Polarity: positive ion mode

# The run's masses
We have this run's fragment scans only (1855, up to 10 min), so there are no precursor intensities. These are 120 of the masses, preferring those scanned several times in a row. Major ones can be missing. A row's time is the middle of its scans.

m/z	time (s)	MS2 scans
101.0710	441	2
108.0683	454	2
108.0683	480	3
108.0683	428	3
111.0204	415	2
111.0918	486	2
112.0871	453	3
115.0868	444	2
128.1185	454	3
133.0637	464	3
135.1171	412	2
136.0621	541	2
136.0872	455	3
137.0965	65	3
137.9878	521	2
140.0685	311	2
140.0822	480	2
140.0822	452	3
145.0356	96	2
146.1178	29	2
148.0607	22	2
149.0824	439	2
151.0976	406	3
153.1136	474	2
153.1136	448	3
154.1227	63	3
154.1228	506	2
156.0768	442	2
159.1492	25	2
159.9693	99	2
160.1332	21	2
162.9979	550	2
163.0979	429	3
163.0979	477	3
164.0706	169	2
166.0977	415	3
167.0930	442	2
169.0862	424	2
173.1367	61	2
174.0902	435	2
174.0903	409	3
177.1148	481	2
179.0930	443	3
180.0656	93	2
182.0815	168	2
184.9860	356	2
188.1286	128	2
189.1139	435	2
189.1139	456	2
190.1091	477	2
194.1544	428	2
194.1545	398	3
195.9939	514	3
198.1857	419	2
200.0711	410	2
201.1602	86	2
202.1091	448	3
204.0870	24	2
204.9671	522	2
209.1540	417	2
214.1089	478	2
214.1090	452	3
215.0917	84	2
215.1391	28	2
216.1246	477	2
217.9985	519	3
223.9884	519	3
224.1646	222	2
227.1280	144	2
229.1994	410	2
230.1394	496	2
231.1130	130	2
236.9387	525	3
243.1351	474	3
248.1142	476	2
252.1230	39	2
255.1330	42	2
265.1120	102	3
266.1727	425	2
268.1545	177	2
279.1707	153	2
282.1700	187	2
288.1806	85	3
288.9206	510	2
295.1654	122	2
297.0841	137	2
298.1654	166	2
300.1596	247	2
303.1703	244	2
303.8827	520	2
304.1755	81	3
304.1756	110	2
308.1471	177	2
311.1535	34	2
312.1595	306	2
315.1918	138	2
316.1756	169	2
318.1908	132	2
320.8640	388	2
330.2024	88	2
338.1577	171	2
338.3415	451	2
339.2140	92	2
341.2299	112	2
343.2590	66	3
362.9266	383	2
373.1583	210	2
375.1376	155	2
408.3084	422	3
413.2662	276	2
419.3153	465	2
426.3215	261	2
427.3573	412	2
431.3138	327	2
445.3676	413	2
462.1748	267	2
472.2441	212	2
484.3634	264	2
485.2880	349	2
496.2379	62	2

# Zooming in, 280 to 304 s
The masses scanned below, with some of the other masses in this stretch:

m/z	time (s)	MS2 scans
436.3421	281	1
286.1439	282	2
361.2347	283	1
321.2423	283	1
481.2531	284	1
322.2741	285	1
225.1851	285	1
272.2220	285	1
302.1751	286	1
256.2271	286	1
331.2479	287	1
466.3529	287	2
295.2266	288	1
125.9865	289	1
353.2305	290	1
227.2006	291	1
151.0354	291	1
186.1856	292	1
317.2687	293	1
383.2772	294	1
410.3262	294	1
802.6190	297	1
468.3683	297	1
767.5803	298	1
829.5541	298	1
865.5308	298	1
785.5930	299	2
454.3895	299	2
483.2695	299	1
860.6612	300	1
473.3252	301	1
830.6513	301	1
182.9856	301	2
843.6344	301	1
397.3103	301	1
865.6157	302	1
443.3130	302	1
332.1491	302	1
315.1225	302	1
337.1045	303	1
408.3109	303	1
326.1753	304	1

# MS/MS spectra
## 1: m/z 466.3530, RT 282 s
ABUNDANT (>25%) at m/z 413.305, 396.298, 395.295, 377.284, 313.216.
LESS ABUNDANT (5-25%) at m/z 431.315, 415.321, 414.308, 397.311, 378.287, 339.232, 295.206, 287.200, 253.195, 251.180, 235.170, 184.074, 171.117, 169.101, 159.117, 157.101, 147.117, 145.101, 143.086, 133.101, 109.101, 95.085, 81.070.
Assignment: Likely formula C27H44O5 ([M+NH4]+, ion C27H48NO5+). (p = 0.96). Likely class: Steroids and steroid derivatives.
Chance of each structure for C27H44O5 [M+NH4]+: 3alpha,12alpha-Dihydroxy-7-oxo-5beta-cholestan-26-oic acid, CC(CCCC(C)C1CCC2C3C(=O)CC4CC(O)CCC4(C)C3CC(O)C12C)C(=O)O: 0.15; CC1(C)CCC(C(C)(O)C2CCC3(O)C4=CCC5CC(O)C(O)CC5(C)C4CCC23C)O1: 0.04; not listed: 0.81
Annotated peaks: 81.070 = C6H9+; 95.085 = C7H11+; 109.101 = C8H13+; 133.101 = C10H13+; 143.086 = C11H11+; 145.101 = C11H13+; 147.117 = C11H15+; 157.101 = C12H13+; 159.117 = C12H15+; 169.101 = C13H13+; 171.117 = C13H15+; 235.170 = C15H23O2+; 251.180 = C19H23+; 253.195 = C19H25+; 377.284 = C27H37O+; 395.295 = C27H39O2+; 413.305 = C27H41O3+ loss of 2 H2O + NH3; 431.315 = C27H43O4+ loss of H2O + NH3

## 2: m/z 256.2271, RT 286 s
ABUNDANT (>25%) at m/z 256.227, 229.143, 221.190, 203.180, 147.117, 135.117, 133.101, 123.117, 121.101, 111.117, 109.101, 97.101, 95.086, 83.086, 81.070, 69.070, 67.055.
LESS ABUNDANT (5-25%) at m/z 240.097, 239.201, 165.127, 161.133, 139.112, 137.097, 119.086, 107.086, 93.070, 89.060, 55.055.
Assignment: Ion formula C15H30NO2+; adduct and structure open. (p = 1.00).
Annotated peaks: 55.055 = C4H7+; 67.055 = C5H7+ loss of C10H23NO2; 69.070 = C5H9+ loss of C10H21NO2; 81.070 = C6H9+ loss of C9H21NO2; 83.086 = C6H11+ loss of C9H19NO2; 93.070 = C7H9+; 95.086 = C7H11+ loss of C8H19NO2; 97.101 = C7H13+ loss of C8H17NO2; 107.086 = C8H11+; 109.101 = C8H13+ loss of C7H17NO2; 111.117 = C8H15+ loss of C7H15NO2; 119.086 = C9H11+; 121.101 = C9H13+; 123.117 = C9H15+ loss of C6H15NO2; 133.101 = C10H13+; 135.117 = C10H15+; 137.097 = C9H13O+; 139.112 = C9H15O+ loss of C6H15NO; 161.133 = C12H17+; 203.180 = C15H23+ loss of 2 H2O + NH3; 221.190 = C15H25O+ loss of H2O + NH3; 239.201 = C15H27O2+ loss of NH3; 256.227 = C15H30NO2+ (precursor)

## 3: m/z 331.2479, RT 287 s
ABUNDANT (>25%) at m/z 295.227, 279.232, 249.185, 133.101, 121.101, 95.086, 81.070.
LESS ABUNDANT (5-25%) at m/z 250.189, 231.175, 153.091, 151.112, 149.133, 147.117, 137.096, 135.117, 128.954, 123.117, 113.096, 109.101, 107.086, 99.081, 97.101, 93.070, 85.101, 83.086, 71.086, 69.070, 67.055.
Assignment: Likely formula C18H34O5 ([M+H]+, ion C18H35O5+). (p = 0.99).
Annotated peaks: 67.055 = C5H7+; 69.070 = C5H9+; 71.086 = C5H11+; 81.070 = C6H9+; 83.086 = C6H11+; 85.101 = C6H13+; 93.070 = C7H9+; 95.086 = C7H11+; 97.101 = C7H13+; 99.081 = C6H11O+; 107.086 = C8H11+; 109.101 = C8H13+; 113.096 = C7H13O+; 121.101 = C9H13+; 123.117 = C9H15+; 133.101 = C10H13+; 135.117 = C10H15+; 137.096 = C9H13O+; 147.117 = C11H15+; 149.133 = C11H17+; 151.112 = C10H15O+; 153.091 = C9H13O2+; 231.175 = C16H23O+; 249.185 = C16H25O2+; 295.227 = C18H31O3+ loss of 2 H2O

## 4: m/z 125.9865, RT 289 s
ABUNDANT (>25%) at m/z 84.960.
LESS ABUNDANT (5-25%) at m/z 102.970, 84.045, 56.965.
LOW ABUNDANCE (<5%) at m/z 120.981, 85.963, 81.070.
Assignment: Probably not a sample metabolite as such: calcium adduct ion, CaC3H4NO2+. (p = 0.65)

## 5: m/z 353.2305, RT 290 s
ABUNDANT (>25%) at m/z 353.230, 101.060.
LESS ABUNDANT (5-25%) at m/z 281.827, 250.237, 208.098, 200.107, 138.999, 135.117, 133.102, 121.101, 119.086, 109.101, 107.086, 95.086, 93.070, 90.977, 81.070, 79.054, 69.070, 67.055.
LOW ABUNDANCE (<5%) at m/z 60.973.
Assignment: Elutes with scan 3, and together they fit one molecule, C18H34O5, as [M+H]+ there and [M+Na]+ here. That would make the ion C18H34NaO5+.
Annotated peaks: 67.055 = C5H7+; 69.070 = C5H9+; 79.054 = C6H7+; 81.070 = C6H9+; 93.070 = C7H9+; 95.086 = C7H11+; 101.060 = C5H9O2+; 107.086 = C8H11+; 109.101 = C8H13+; 119.086 = C9H11+; 121.101 = C9H13+; 133.102 = C10H13+; 135.117 = C10H15+; 353.230 = C18H34NaO5+ (precursor)

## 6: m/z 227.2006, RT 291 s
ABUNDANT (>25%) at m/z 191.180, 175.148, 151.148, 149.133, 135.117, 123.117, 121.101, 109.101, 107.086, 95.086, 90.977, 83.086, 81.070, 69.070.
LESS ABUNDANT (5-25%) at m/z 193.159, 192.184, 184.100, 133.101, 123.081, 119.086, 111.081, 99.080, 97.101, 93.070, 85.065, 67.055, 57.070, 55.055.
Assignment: Likely formula C14H26O2 ([M+H]+, ion C14H27O2+). (p = 0.93).
Annotated peaks: 55.055 = C4H7+ loss of C10H20O2; 57.070 = C4H9+ loss of C10H18O2; 67.055 = C5H7+ loss of C9H20O2; 69.070 = C5H9+ loss of C9H18O2; 81.070 = C6H9+ loss of C8H18O2; 83.086 = C6H11+ loss of C8H16O2; 85.065 = C5H9O+ loss of C9H18O; 93.070 = C7H9+; 95.086 = C7H11+ loss of C7H16O2; 97.101 = C7H13+ loss of C7H14O2; 99.080 = C6H11O+ loss of C8H16O; 107.086 = C8H11+; 109.101 = C8H13+ loss of C6H14O2; 111.081 = C7H11O+ loss of C7H16O; 119.086 = C9H11+; 121.101 = C9H13+; 123.081 = C8H11O+; 123.117 = C9H15+ loss of C5H12O2; 149.133 = C11H17+; 151.148 = C11H19+ loss of C3H8O2; 175.148 = C13H19+; 191.180 = C14H23+ loss of 2 H2O; 193.159 = C13H21O+

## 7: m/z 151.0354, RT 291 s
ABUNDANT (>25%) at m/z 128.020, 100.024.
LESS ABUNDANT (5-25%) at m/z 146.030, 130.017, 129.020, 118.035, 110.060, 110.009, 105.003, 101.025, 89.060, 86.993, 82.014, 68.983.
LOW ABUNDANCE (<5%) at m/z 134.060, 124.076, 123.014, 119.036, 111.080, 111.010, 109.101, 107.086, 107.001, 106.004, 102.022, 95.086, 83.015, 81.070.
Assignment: Probably not a sample metabolite as such: magnesium adduct ion, MgC5H7N2O2+. (p = 0.79)

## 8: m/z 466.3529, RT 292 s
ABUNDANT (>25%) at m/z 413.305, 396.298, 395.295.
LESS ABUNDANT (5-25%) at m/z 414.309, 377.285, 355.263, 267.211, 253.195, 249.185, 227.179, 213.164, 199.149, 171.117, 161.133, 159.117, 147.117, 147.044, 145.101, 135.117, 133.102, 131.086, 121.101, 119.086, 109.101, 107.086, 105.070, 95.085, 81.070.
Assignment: Likely formula C27H44O5 ([M+NH4]+, ion C27H48NO5+). (p = 0.91).
Chance of each structure for C27H44O5 [M+NH4]+: CC(=CCCC(C)C1CCC2C3C(O)CC4CC(O)CCC4(C)C3CC(O)C12C)C(=O)O: 0.31; C=CCC1C(O)C2C(CC(O)C3(C)C(C(C)CCC(=O)O)CCC23)C2(C)CCC(O)CC12: 0.07; not listed: 0.62
Annotated peaks: 81.070 = C6H9+; 95.085 = C7H11+; 105.070 = C8H9+; 107.086 = C8H11+; 109.101 = C8H13+; 119.086 = C9H11+; 121.101 = C9H13+; 131.086 = C10H11+; 133.102 = C10H13+; 135.117 = C10H15+; 145.101 = C11H13+; 147.044 = C9H7O2+; 147.117 = C11H15+; 159.117 = C12H15+; 161.133 = C12H17+; 171.117 = C13H15+; 199.149 = C15H19+; 213.164 = C16H21+; 227.179 = C17H23+; 249.185 = C16H25O2+; 253.195 = C19H25+; 355.263 = C24H35O2+; 377.285 = C27H37O+; 395.295 = C27H39O2+; 413.305 = C27H41O3+ loss of 2 H2O + NH3

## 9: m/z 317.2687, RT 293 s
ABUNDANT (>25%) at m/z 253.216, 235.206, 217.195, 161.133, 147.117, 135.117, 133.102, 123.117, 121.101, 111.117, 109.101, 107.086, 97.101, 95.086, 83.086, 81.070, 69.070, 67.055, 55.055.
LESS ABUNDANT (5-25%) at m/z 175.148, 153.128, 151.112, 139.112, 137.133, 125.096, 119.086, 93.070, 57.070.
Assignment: Likely formula C18H36O4 ([M+H]+, ion C18H37O4+). (p = 0.99).
Annotated peaks: 55.055 = C4H7+; 57.070 = C4H9+; 67.055 = C5H7+; 69.070 = C5H9+; 81.070 = C6H9+; 83.086 = C6H11+; 93.070 = C7H9+; 95.086 = C7H11+; 97.101 = C7H13+; 107.086 = C8H11+; 109.101 = C8H13+; 111.117 = C8H15+; 119.086 = C9H11+; 121.101 = C9H13+; 123.117 = C9H15+; 125.096 = C8H13O+; 133.102 = C10H13+; 135.117 = C10H15+; 137.133 = C10H17+; 139.112 = C9H15O+; 147.117 = C11H15+; 151.112 = C10H15O+; 153.128 = C10H17O+; 161.133 = C12H17+; 217.195 = C16H25+; 235.206 = C16H27O+; 253.216 = C16H29O2+

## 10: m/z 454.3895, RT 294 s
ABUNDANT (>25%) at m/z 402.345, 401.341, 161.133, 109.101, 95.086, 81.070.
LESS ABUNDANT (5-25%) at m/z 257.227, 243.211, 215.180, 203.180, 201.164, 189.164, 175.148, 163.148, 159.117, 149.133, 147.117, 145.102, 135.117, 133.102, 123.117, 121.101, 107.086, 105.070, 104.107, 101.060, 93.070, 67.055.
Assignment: Ion formula C27H52NO4+; adduct and structure open. (p = 1.00).
Annotated peaks: 67.055 = C5H7+; 81.070 = C6H9+; 93.070 = C7H9+; 95.086 = C7H11+; 101.060 = C5H9O2+; 105.070 = C8H9+; 107.086 = C8H11+; 109.101 = C8H13+; 121.101 = C9H13+; 123.117 = C9H15+; 133.102 = C10H13+; 135.117 = C10H15+; 145.102 = C11H13+; 147.117 = C11H15+; 149.133 = C11H17+; 159.117 = C12H15+; 161.133 = C12H17+; 163.148 = C12H19+; 175.148 = C13H19+; 189.164 = C14H21+; 201.164 = C15H21+; 203.180 = C15H23+; 215.180 = C16H23+; 243.211 = C18H27+; 401.341 = C27H45O2+ loss of 2 H2O + NH3

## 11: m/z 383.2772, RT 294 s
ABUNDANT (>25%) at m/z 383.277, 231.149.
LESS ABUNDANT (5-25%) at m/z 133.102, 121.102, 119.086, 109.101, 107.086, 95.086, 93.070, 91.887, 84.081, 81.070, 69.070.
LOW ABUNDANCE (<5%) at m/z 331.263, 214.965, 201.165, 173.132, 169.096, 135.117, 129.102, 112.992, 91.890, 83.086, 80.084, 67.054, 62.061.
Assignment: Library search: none. No confident formula. By mass alone: 173.132 C13H17+, 135.117 C10H15+, 133.102 C10H13+, 129.102 C6H13N2O+, 121.102 C9H13+, 119.086 C9H11+, 109.101 C8H13+, 107.086 C8H11+, 95.086 C7H11+, 93.070 C7H9+, 84.081 C5H10N+, 83.086 C6H11+, 81.070 C6H9+, 69.070 C5H9+, 67.054 C5H7+, 62.061 C2H8NO+.

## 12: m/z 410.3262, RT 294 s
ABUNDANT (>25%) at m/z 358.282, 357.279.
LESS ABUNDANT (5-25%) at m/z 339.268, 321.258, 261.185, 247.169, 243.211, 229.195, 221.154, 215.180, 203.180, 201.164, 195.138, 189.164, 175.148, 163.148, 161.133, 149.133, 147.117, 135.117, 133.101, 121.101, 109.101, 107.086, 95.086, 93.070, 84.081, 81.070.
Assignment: Ion formula C24H44NO4+; adduct and structure open. (p = 1.00).
Annotated peaks: 81.070 = C6H9+; 93.070 = C7H9+; 95.086 = C7H11+; 107.086 = C8H11+; 109.101 = C8H13+; 121.101 = C9H13+; 133.101 = C10H13+; 135.117 = C10H15+; 147.117 = C11H15+; 149.133 = C11H17+; 161.133 = C12H17+; 163.148 = C12H19+; 175.148 = C13H19+; 189.164 = C14H21+; 195.138 = C12H19O2+; 201.164 = C15H21+; 203.180 = C15H23+; 215.180 = C16H23+; 221.154 = C14H21O2+ loss of C10H23NO2; 321.258 = C24H33+; 339.268 = C24H35O+; 357.279 = C24H37O2+ loss of 2 H2O + NH3

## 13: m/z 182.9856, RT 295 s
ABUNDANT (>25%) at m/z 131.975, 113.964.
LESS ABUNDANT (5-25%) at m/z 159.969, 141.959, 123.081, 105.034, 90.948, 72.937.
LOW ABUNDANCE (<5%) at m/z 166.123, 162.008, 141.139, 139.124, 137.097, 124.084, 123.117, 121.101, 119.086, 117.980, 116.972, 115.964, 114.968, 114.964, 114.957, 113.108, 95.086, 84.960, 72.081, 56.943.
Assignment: Reads as inorganic or metal-containing ion. (p = 0.80)

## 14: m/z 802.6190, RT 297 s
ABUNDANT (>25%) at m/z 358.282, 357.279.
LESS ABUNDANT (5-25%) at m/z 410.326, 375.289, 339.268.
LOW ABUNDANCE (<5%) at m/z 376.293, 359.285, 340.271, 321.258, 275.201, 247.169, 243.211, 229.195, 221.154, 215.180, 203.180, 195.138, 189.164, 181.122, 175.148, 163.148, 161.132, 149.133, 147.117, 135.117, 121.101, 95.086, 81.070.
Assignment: Ion formula C48H84NO8+; adduct and structure open. This ion alone may not settle the call. (p = 0.98).
Annotated peaks: 215.180 = C16H23+; 339.268 = C24H35O+; 357.279 = C24H37O2+; 375.289 = C24H39O3+; 410.326 = C24H44NO4+

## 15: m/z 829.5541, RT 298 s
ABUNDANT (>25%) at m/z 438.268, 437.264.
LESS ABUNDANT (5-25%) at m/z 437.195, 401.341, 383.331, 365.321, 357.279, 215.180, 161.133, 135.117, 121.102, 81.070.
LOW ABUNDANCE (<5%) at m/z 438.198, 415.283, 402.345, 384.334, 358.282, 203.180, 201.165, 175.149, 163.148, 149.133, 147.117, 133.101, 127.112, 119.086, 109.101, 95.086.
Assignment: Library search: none. No confident formula. By mass alone: 161.133 C12H17+, 135.117 C10H15+, 121.102 C9H13+, 81.070 C6H9+.

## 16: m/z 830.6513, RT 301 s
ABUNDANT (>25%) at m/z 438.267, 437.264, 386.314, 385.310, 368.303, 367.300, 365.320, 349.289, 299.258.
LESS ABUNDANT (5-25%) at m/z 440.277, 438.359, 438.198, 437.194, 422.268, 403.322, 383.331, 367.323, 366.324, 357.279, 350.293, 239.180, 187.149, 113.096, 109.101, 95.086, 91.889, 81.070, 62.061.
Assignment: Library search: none. No confident formula. By mass alone: 113.096 C7H13O+, 109.101 C8H13+, 95.086 C7H11+, 81.070 C6H9+, 62.061 C2H8NO+.

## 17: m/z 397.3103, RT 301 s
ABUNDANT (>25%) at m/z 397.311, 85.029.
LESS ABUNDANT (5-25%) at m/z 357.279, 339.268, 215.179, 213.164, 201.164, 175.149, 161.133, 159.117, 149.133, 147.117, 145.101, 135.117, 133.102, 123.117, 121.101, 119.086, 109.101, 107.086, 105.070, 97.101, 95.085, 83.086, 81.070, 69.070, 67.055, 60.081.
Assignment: Ion formula C27H41O2+; adduct and structure open. (p = 0.98).
Annotated peaks: 67.055 = C5H7+; 69.070 = C5H9+; 81.070 = C6H9+; 83.086 = C6H11+; 85.029 = C4H5O2+; 95.085 = C7H11+; 97.101 = C7H13+; 105.070 = C8H9+; 107.086 = C8H11+; 109.101 = C8H13+; 119.086 = C9H11+; 121.101 = C9H13+; 123.117 = C9H15+; 133.102 = C10H13+; 135.117 = C10H15+; 145.101 = C11H13+; 147.117 = C11H15+; 149.133 = C11H17+; 159.117 = C12H15+; 161.133 = C12H17+; 175.149 = C13H19+; 201.164 = C15H21+ loss of C12H20O2; 213.164 = C16H21+ loss of C11H20O2; 215.179 = C16H23+ loss of C11H18O2; 339.268 = C24H35O+ loss of C3H6O; 357.279 = C24H37O2+ loss of C3H4; 397.311 = C27H41O2+ (precursor)

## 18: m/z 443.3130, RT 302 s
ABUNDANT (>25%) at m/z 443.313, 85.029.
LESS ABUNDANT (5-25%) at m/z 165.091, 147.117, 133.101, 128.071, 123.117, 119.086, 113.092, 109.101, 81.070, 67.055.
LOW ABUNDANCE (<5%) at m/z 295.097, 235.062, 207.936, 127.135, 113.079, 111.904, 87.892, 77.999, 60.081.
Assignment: Best ion formula, uncertain: C23H43N2O6+. This ion alone may not settle the call. (p = 0.60).
Annotated peaks: 60.081 = C3H10N+; 67.055 = C5H7+; 81.070 = C6H9+; 85.029 = C4H5O2+; 109.101 = C8H13+; 119.086 = C9H11+; 123.117 = C9H15+; 128.071 = C6H10NO2+; 133.101 = C10H13+; 147.117 = C11H15+; 165.091 = C10H13O2+; 443.313 = C23H43N2O6+ (precursor)

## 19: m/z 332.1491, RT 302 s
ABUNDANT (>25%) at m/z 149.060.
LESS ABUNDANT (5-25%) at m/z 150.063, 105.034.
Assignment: Diethylene glycol dibenzoate, O=C(OCCOCCOC(=O)c1ccccc1)c1ccccc1; C18H18O5, [M+NH4]+. No standard was run. (p = 0.97). Likely class: Benzene and substituted derivatives.
Chance of each structure for C18H18O5 [M+NH4]+: Diethylene glycol dibenzoate, O=C(OCCOCCOC(=O)c1ccccc1)c1ccccc1: 0.97; not listed: 0.03
Annotated peaks: 105.034 = C7H5O+ benzoyl; 149.060 = C9H9O2+ (*CCOC(=O)c1ccccc1)

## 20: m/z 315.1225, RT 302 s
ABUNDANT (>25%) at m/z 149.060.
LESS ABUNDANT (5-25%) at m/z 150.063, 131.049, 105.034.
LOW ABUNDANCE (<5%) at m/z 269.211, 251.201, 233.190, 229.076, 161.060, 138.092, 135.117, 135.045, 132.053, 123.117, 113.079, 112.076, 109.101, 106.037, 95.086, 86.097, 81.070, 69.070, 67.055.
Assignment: Elutes with scan 19, and the two masses fit one molecule, C18H18O5, as [M+NH4]+ there and [M+H]+ here. Likely Diethylene glycol dibenzoate, O=C(OCCOCCOC(=O)c1ccccc1)c1ccccc1 (C18H18O5, [M+H]+). (p = 0.81).
Chance of each structure for C18H18O5 [M+H]+: Diethylene glycol dibenzoate, O=C(OCCOCCOC(=O)c1ccccc1)c1ccccc1: 0.81; not listed: 0.19
Annotated peaks: 95.086 = C7H11+; 105.034 = C7H5O+ benzoyl; 131.049 = C9H7O+ loss of C9H12O4; 149.060 = C9H9O2+ (*CCOC(=O)c1ccccc1); 161.060 = C10H9O2+ loss of C8H10O3

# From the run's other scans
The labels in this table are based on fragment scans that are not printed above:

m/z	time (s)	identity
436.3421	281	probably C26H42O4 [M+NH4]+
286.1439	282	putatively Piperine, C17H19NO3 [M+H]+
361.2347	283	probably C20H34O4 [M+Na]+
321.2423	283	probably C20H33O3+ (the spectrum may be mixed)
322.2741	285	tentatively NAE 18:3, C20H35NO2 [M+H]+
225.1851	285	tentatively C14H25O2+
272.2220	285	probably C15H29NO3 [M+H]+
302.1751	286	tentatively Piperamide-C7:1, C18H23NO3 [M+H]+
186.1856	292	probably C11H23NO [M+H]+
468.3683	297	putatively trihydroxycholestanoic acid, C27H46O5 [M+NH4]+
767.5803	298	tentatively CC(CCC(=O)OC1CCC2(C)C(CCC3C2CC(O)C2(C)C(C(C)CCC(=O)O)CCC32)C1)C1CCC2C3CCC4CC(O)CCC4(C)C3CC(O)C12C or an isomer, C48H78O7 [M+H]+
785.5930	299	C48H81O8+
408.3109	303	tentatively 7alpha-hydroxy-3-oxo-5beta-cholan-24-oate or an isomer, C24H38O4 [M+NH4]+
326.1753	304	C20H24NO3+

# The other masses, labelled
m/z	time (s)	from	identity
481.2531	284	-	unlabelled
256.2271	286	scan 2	C15H30NO2+
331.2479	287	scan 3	probably C18H34O5 [M+H]+
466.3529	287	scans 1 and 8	probably C27H44O5 [M+NH4]+
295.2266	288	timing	probably [M+H-2H2O]+ of the molecule that gives 331.2479 (C18H34O5)
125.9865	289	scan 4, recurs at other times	probably a calcium adduct ion (perhaps background, or a peak's tail)
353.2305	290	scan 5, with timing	probably [M+Na]+ of the molecule that gives 331.2479 (C18H34O5)
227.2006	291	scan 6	probably C14H26O2 [M+H]+
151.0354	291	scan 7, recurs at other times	probably a magnesium adduct ion (perhaps background, or a peak's tail)
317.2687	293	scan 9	probably C18H36O4 [M+H]+
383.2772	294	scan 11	unlabelled
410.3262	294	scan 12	C24H44NO4+
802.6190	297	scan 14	probably C48H84NO8+
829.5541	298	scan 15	unlabelled
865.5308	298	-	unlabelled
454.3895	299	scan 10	C27H52NO4+
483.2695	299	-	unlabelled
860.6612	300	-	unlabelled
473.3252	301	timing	probably [M+Na]+ of the molecule that gives 468.3683 (putatively trihydroxycholestanoic acid)
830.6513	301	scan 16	unlabelled
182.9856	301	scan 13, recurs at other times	probably an inorganic or metal-containing ion (perhaps background, or a peak's tail)
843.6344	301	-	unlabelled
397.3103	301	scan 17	C27H41O2+
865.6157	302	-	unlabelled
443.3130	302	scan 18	tentatively C23H43N2O6+
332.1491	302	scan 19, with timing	probably [M+NH4]+ of the molecule that gives 315.1225 (likely Diethylene glycol dibenzoate), usually a lab contaminant
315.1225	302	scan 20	likely Diethylene glycol dibenzoate, C18H18O5 [M+H]+, usually a lab contaminant
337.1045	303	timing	probably [M+Na]+ of the molecule that gives 315.1225 (likely Diethylene glycol dibenzoate), usually a lab contaminant

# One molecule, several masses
- At 287 s, 3 masses probably come from one molecule, C18H34O5: 331.2479 [M+H]+, 353.2305 [M+Na]+ and 295.2266 [M+H-2H2O]+.
- At 297 s, 2 masses probably come from one molecule, putatively trihydroxycholestanoic acid (C27H46O5): 468.3683 [M+NH4]+ and 473.3252 [M+Na]+.
- At 302 s, 3 masses probably come from one molecule, likely Diethylene glycol dibenzoate (C18H18O5), usually a lab contaminant: 315.1225 [M+H]+, 337.1045 [M+Na]+ and 332.1491 [M+NH4]+.